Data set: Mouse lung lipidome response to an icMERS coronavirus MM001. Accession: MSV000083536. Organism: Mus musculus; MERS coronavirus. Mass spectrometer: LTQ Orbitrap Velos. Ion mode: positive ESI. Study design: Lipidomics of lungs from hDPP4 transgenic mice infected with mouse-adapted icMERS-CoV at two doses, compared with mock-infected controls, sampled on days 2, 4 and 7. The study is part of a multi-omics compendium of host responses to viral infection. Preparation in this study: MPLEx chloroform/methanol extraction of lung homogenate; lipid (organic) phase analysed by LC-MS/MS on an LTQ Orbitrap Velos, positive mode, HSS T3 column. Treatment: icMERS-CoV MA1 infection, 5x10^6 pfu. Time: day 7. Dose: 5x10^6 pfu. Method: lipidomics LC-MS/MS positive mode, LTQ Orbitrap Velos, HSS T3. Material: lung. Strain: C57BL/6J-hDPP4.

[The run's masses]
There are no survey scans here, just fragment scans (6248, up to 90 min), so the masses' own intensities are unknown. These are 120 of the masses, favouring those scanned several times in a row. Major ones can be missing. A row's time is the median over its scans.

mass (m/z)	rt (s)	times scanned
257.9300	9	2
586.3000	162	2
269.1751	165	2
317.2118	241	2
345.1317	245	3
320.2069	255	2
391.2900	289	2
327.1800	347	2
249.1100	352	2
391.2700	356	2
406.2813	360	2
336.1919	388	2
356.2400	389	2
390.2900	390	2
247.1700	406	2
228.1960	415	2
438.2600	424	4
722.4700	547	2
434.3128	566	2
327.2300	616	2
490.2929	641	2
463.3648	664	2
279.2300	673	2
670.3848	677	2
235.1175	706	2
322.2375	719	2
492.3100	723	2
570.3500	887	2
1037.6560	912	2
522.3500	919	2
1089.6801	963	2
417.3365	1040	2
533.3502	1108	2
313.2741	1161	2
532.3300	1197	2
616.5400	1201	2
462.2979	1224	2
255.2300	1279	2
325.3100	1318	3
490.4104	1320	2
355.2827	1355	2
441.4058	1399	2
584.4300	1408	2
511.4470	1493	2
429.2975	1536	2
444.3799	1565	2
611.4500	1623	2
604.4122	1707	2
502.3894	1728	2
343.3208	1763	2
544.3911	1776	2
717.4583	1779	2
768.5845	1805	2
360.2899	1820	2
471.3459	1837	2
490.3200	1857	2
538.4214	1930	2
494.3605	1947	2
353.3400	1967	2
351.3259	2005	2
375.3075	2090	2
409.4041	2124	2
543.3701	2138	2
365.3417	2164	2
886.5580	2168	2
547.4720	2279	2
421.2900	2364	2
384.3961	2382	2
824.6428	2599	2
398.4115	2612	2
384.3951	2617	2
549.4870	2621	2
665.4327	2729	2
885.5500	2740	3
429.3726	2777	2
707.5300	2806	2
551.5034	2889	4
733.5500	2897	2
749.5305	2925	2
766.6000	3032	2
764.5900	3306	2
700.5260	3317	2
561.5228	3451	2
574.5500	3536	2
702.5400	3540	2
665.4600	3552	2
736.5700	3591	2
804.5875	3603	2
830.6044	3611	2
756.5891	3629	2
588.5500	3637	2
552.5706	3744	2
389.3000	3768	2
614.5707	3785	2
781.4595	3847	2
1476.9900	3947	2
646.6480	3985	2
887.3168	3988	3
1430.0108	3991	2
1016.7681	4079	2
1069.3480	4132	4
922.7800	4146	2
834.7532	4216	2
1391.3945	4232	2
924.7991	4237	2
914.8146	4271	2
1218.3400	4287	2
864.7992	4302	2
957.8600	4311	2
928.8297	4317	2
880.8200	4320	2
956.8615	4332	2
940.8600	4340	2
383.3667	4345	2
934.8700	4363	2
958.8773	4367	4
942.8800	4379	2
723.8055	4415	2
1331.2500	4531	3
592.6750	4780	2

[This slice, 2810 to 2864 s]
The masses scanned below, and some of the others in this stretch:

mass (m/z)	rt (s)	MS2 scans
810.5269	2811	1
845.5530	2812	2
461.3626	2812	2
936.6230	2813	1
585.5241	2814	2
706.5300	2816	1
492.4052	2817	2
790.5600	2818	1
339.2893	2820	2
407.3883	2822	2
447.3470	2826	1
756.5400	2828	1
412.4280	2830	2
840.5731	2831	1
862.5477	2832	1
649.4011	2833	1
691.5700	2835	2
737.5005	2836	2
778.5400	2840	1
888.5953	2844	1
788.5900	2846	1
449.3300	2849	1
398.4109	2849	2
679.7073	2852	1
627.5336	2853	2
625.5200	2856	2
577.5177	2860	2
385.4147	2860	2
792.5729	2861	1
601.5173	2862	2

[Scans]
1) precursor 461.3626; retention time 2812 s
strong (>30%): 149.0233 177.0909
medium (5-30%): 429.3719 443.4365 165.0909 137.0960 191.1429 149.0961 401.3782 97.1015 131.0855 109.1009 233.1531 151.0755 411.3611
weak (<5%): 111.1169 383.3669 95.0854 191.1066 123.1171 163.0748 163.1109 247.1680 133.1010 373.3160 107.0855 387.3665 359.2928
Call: Peaks explained: 191.1429 C13H19O+, 177.0909 C11H13O2+, 165.0909 C10H13O2+, 149.0961 C10H13O+, 149.0233 C8H5O3+, 137.0960 C9H13O+. Ion formula probably C29H49O4+. (p = 0.83)

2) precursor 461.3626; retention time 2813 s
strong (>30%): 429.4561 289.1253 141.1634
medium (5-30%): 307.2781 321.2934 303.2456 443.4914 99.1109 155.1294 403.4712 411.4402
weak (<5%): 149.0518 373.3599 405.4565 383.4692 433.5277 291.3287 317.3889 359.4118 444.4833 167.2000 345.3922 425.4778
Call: Ion formula probably C29H49O4+. A better scan would help confirm this. Much of the strong signal is not assigned to this ion.

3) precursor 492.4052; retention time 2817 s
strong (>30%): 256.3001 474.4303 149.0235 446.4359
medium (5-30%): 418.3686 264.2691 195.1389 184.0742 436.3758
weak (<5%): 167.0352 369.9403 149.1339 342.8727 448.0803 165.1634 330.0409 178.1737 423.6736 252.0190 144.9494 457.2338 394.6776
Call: Ion formula probably C30H54NO4+. A better scan would help confirm this. (p = 0.63)

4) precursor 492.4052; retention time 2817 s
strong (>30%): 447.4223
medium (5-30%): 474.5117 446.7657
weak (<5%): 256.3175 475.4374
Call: Ion formula probably C30H54NO4+. A better scan would help confirm this. Much of the strong signal is not assigned to this ion.

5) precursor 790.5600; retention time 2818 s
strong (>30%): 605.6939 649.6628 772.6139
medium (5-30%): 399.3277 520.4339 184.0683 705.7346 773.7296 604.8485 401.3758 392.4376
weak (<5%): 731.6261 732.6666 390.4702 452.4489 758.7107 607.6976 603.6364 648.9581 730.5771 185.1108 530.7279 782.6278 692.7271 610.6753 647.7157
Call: Ion formula probably C42H81NO10P+. Much of the strong signal is not assigned to this ion.

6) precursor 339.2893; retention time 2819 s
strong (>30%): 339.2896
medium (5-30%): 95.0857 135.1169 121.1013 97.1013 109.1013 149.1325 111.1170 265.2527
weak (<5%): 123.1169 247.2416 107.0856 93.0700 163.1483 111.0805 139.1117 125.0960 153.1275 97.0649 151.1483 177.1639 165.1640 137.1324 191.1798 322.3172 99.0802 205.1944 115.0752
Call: Ion C21H39O3+, likely [M+H-H2O]+ of C21H40O4; structure open. (p = 0.84)

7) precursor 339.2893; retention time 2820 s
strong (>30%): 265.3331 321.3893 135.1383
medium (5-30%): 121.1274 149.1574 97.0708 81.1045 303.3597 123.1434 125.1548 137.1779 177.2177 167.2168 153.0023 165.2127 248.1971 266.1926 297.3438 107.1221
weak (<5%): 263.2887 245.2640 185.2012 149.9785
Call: Composition C21H39O3+; not identified further. A better scan would help confirm this. Much of the strong signal is not assigned to this ion.

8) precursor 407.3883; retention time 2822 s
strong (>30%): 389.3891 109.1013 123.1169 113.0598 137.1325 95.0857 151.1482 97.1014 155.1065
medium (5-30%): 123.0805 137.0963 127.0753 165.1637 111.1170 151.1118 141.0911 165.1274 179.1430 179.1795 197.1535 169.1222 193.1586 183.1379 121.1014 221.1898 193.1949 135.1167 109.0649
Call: Ion C27H51O2+, likely [M+H]+ of C27H50O2; structure open. (p = 0.90).
Ranked candidates for C27H50O2 [M+H]+: CCCCCCCCCCCCCCCCCCCCCCC1=CC(C)OC1=O (in silico): 7%; other: 93%

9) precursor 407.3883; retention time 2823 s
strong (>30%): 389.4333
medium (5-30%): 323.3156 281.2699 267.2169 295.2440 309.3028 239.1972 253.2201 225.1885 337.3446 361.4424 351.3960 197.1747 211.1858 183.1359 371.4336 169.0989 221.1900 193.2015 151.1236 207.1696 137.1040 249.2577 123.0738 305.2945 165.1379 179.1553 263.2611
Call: Composition C27H51O2+; not identified further. A better scan would help confirm this. Much of the strong signal is not assigned to this ion.

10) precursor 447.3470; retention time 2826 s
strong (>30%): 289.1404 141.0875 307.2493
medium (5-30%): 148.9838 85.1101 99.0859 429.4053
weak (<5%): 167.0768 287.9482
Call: Ion formula probably C28H47O4+. Much of the strong signal is not assigned to this ion.

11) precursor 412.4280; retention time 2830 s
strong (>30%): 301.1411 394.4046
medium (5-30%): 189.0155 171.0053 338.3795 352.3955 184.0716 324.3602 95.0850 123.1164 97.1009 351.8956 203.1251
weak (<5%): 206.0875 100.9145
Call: By mass alone: 123.1164 C9H15+, 97.1009 C7H13+. No formula scored well. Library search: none.

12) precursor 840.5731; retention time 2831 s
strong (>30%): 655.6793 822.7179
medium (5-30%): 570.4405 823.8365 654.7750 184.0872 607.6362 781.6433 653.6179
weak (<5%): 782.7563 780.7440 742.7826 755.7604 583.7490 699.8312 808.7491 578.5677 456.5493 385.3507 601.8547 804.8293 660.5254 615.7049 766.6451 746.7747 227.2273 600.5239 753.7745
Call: Ion formula probably C46H83NO10P+. Much of the strong signal is not assigned to this ion.

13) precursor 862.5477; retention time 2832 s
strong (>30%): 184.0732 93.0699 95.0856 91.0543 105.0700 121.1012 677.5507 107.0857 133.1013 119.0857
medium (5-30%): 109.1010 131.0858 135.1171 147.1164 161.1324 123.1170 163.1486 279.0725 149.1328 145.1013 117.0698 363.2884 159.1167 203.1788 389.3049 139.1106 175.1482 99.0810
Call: By mass alone: 121.1012 C9H13+, 105.0700 C8H9+, 95.0856 C7H11+, 93.0699 C7H9+, 91.0543 C7H7+. Possible markers: 91.0543 (benzyl or tropylium). No formula scored well. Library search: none.

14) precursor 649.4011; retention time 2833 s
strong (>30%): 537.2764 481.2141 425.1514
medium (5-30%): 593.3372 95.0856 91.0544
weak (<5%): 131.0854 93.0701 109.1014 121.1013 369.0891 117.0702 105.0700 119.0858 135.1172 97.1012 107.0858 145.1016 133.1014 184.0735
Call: By mass alone: 95.0856 C7H11+, 91.0544 C7H7+. Candidate ion formulas, none certain: C40H58O5P+, score 0.10. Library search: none.

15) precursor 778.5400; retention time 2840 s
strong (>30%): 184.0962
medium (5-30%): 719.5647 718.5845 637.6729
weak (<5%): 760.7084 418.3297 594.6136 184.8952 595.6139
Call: Tentatively the lipid PC 36:6 (C44H76NO8P, [M+H]+). A better scan would help confirm this. (p = 0.69)

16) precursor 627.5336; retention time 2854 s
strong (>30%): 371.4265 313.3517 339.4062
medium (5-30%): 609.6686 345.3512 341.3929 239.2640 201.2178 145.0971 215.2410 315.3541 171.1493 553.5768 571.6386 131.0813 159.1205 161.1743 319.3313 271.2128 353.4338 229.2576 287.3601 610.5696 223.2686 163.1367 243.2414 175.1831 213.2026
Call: Composition C41H71O4+; not identified further. A better scan would help confirm this.

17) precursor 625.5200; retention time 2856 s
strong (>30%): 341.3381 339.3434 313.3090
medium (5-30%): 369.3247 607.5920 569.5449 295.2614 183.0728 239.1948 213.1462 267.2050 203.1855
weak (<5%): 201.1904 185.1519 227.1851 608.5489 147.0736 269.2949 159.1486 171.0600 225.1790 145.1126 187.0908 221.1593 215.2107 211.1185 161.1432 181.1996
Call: Composition C41H69O4+; not identified further. A better scan would help confirm this.

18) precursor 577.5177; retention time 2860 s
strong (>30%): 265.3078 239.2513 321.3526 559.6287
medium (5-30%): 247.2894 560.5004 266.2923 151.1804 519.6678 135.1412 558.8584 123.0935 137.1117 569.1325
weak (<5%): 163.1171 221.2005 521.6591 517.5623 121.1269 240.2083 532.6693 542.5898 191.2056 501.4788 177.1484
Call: Composition C37H69O4+; not identified further. A better scan would help confirm this.

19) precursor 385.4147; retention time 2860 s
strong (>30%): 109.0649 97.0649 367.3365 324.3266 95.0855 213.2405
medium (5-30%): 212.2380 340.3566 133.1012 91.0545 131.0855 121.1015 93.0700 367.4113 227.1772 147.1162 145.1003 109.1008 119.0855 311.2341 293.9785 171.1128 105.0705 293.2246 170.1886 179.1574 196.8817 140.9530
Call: Precursor loses C2H7N to 340.3566. By mass alone: 133.1012 C10H13+, 131.0855 C10H11+, 121.1015 C9H13+, 95.0855 C7H11+, 91.0545 C7H7+. Possible markers: 91.0545 (benzyl or tropylium). No formula scored well. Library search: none.

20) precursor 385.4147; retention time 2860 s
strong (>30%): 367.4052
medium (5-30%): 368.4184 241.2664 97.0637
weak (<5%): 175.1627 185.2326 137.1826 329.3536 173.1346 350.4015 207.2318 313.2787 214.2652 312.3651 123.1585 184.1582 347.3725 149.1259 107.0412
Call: Precursor loses H2O to 367.4052. Peaks explained: 367.4052 C24H51N2+, 329.3536 C20H45N2O+, 97.0637 C6H9O+. Ion formula probably C24H53N2O+. (p = 0.65)

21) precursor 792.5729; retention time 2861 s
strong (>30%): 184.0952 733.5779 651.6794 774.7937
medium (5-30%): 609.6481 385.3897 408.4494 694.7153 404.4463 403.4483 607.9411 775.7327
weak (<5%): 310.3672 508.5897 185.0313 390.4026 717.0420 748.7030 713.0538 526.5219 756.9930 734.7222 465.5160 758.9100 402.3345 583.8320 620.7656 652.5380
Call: Ion formula probably C42H83NO10P+.

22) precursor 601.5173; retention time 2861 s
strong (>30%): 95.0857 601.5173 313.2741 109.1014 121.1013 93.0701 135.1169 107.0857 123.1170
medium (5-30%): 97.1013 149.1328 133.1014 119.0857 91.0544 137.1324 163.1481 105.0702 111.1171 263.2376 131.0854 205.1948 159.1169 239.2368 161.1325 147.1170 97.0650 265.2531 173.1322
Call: Ion formula probably C39H69O4+.

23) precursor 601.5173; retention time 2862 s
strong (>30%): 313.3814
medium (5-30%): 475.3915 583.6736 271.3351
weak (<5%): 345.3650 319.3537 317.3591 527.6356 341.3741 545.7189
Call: Composition C39H69O4+; not identified further. A better scan would help confirm this. Much of the strong signal is not assigned to this ion.

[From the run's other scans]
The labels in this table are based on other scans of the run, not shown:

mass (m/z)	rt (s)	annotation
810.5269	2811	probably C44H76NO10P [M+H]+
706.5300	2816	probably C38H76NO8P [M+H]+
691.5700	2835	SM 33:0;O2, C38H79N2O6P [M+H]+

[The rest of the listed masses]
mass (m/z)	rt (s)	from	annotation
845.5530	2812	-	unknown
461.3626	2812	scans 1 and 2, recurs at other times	tentatively C29H49O4+ (perhaps background, or a peak's tail)
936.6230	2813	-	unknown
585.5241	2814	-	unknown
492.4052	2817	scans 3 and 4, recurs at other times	tentatively C30H54NO4+ (perhaps background, or a peak's tail)
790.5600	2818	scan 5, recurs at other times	tentatively C42H81NO10P+ (the spectrum may be mixed) (perhaps background, or a peak's tail)
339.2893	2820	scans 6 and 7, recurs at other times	probably C21H40O4 [M+H-H2O]+ (perhaps background, or a peak's tail)
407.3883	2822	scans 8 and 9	probably C27H50O2 [M+H]+
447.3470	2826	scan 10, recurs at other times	tentatively C28H47O4+ (the spectrum may be mixed) (perhaps background, or a peak's tail)
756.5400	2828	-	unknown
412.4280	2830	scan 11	unknown
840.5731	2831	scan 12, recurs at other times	tentatively C46H83NO10P+ (the spectrum may be mixed) (perhaps background, or a peak's tail)
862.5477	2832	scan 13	unknown
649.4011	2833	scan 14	unknown
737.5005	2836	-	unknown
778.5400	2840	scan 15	tentatively PC 36:6, C44H76NO8P [M+H]+
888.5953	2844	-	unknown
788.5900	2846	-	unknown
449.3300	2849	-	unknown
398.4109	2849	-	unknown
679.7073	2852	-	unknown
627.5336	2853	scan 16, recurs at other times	probably C41H71O4+ (perhaps background, or a peak's tail)
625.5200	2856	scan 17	probably C41H69O4+
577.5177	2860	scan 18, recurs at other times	probably C37H69O4+ (perhaps background, or a peak's tail)
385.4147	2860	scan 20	tentatively C24H53N2O+
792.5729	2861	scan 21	tentatively C42H83NO10P+
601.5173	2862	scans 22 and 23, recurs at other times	tentatively C39H69O4+ (perhaps background, or a peak's tail)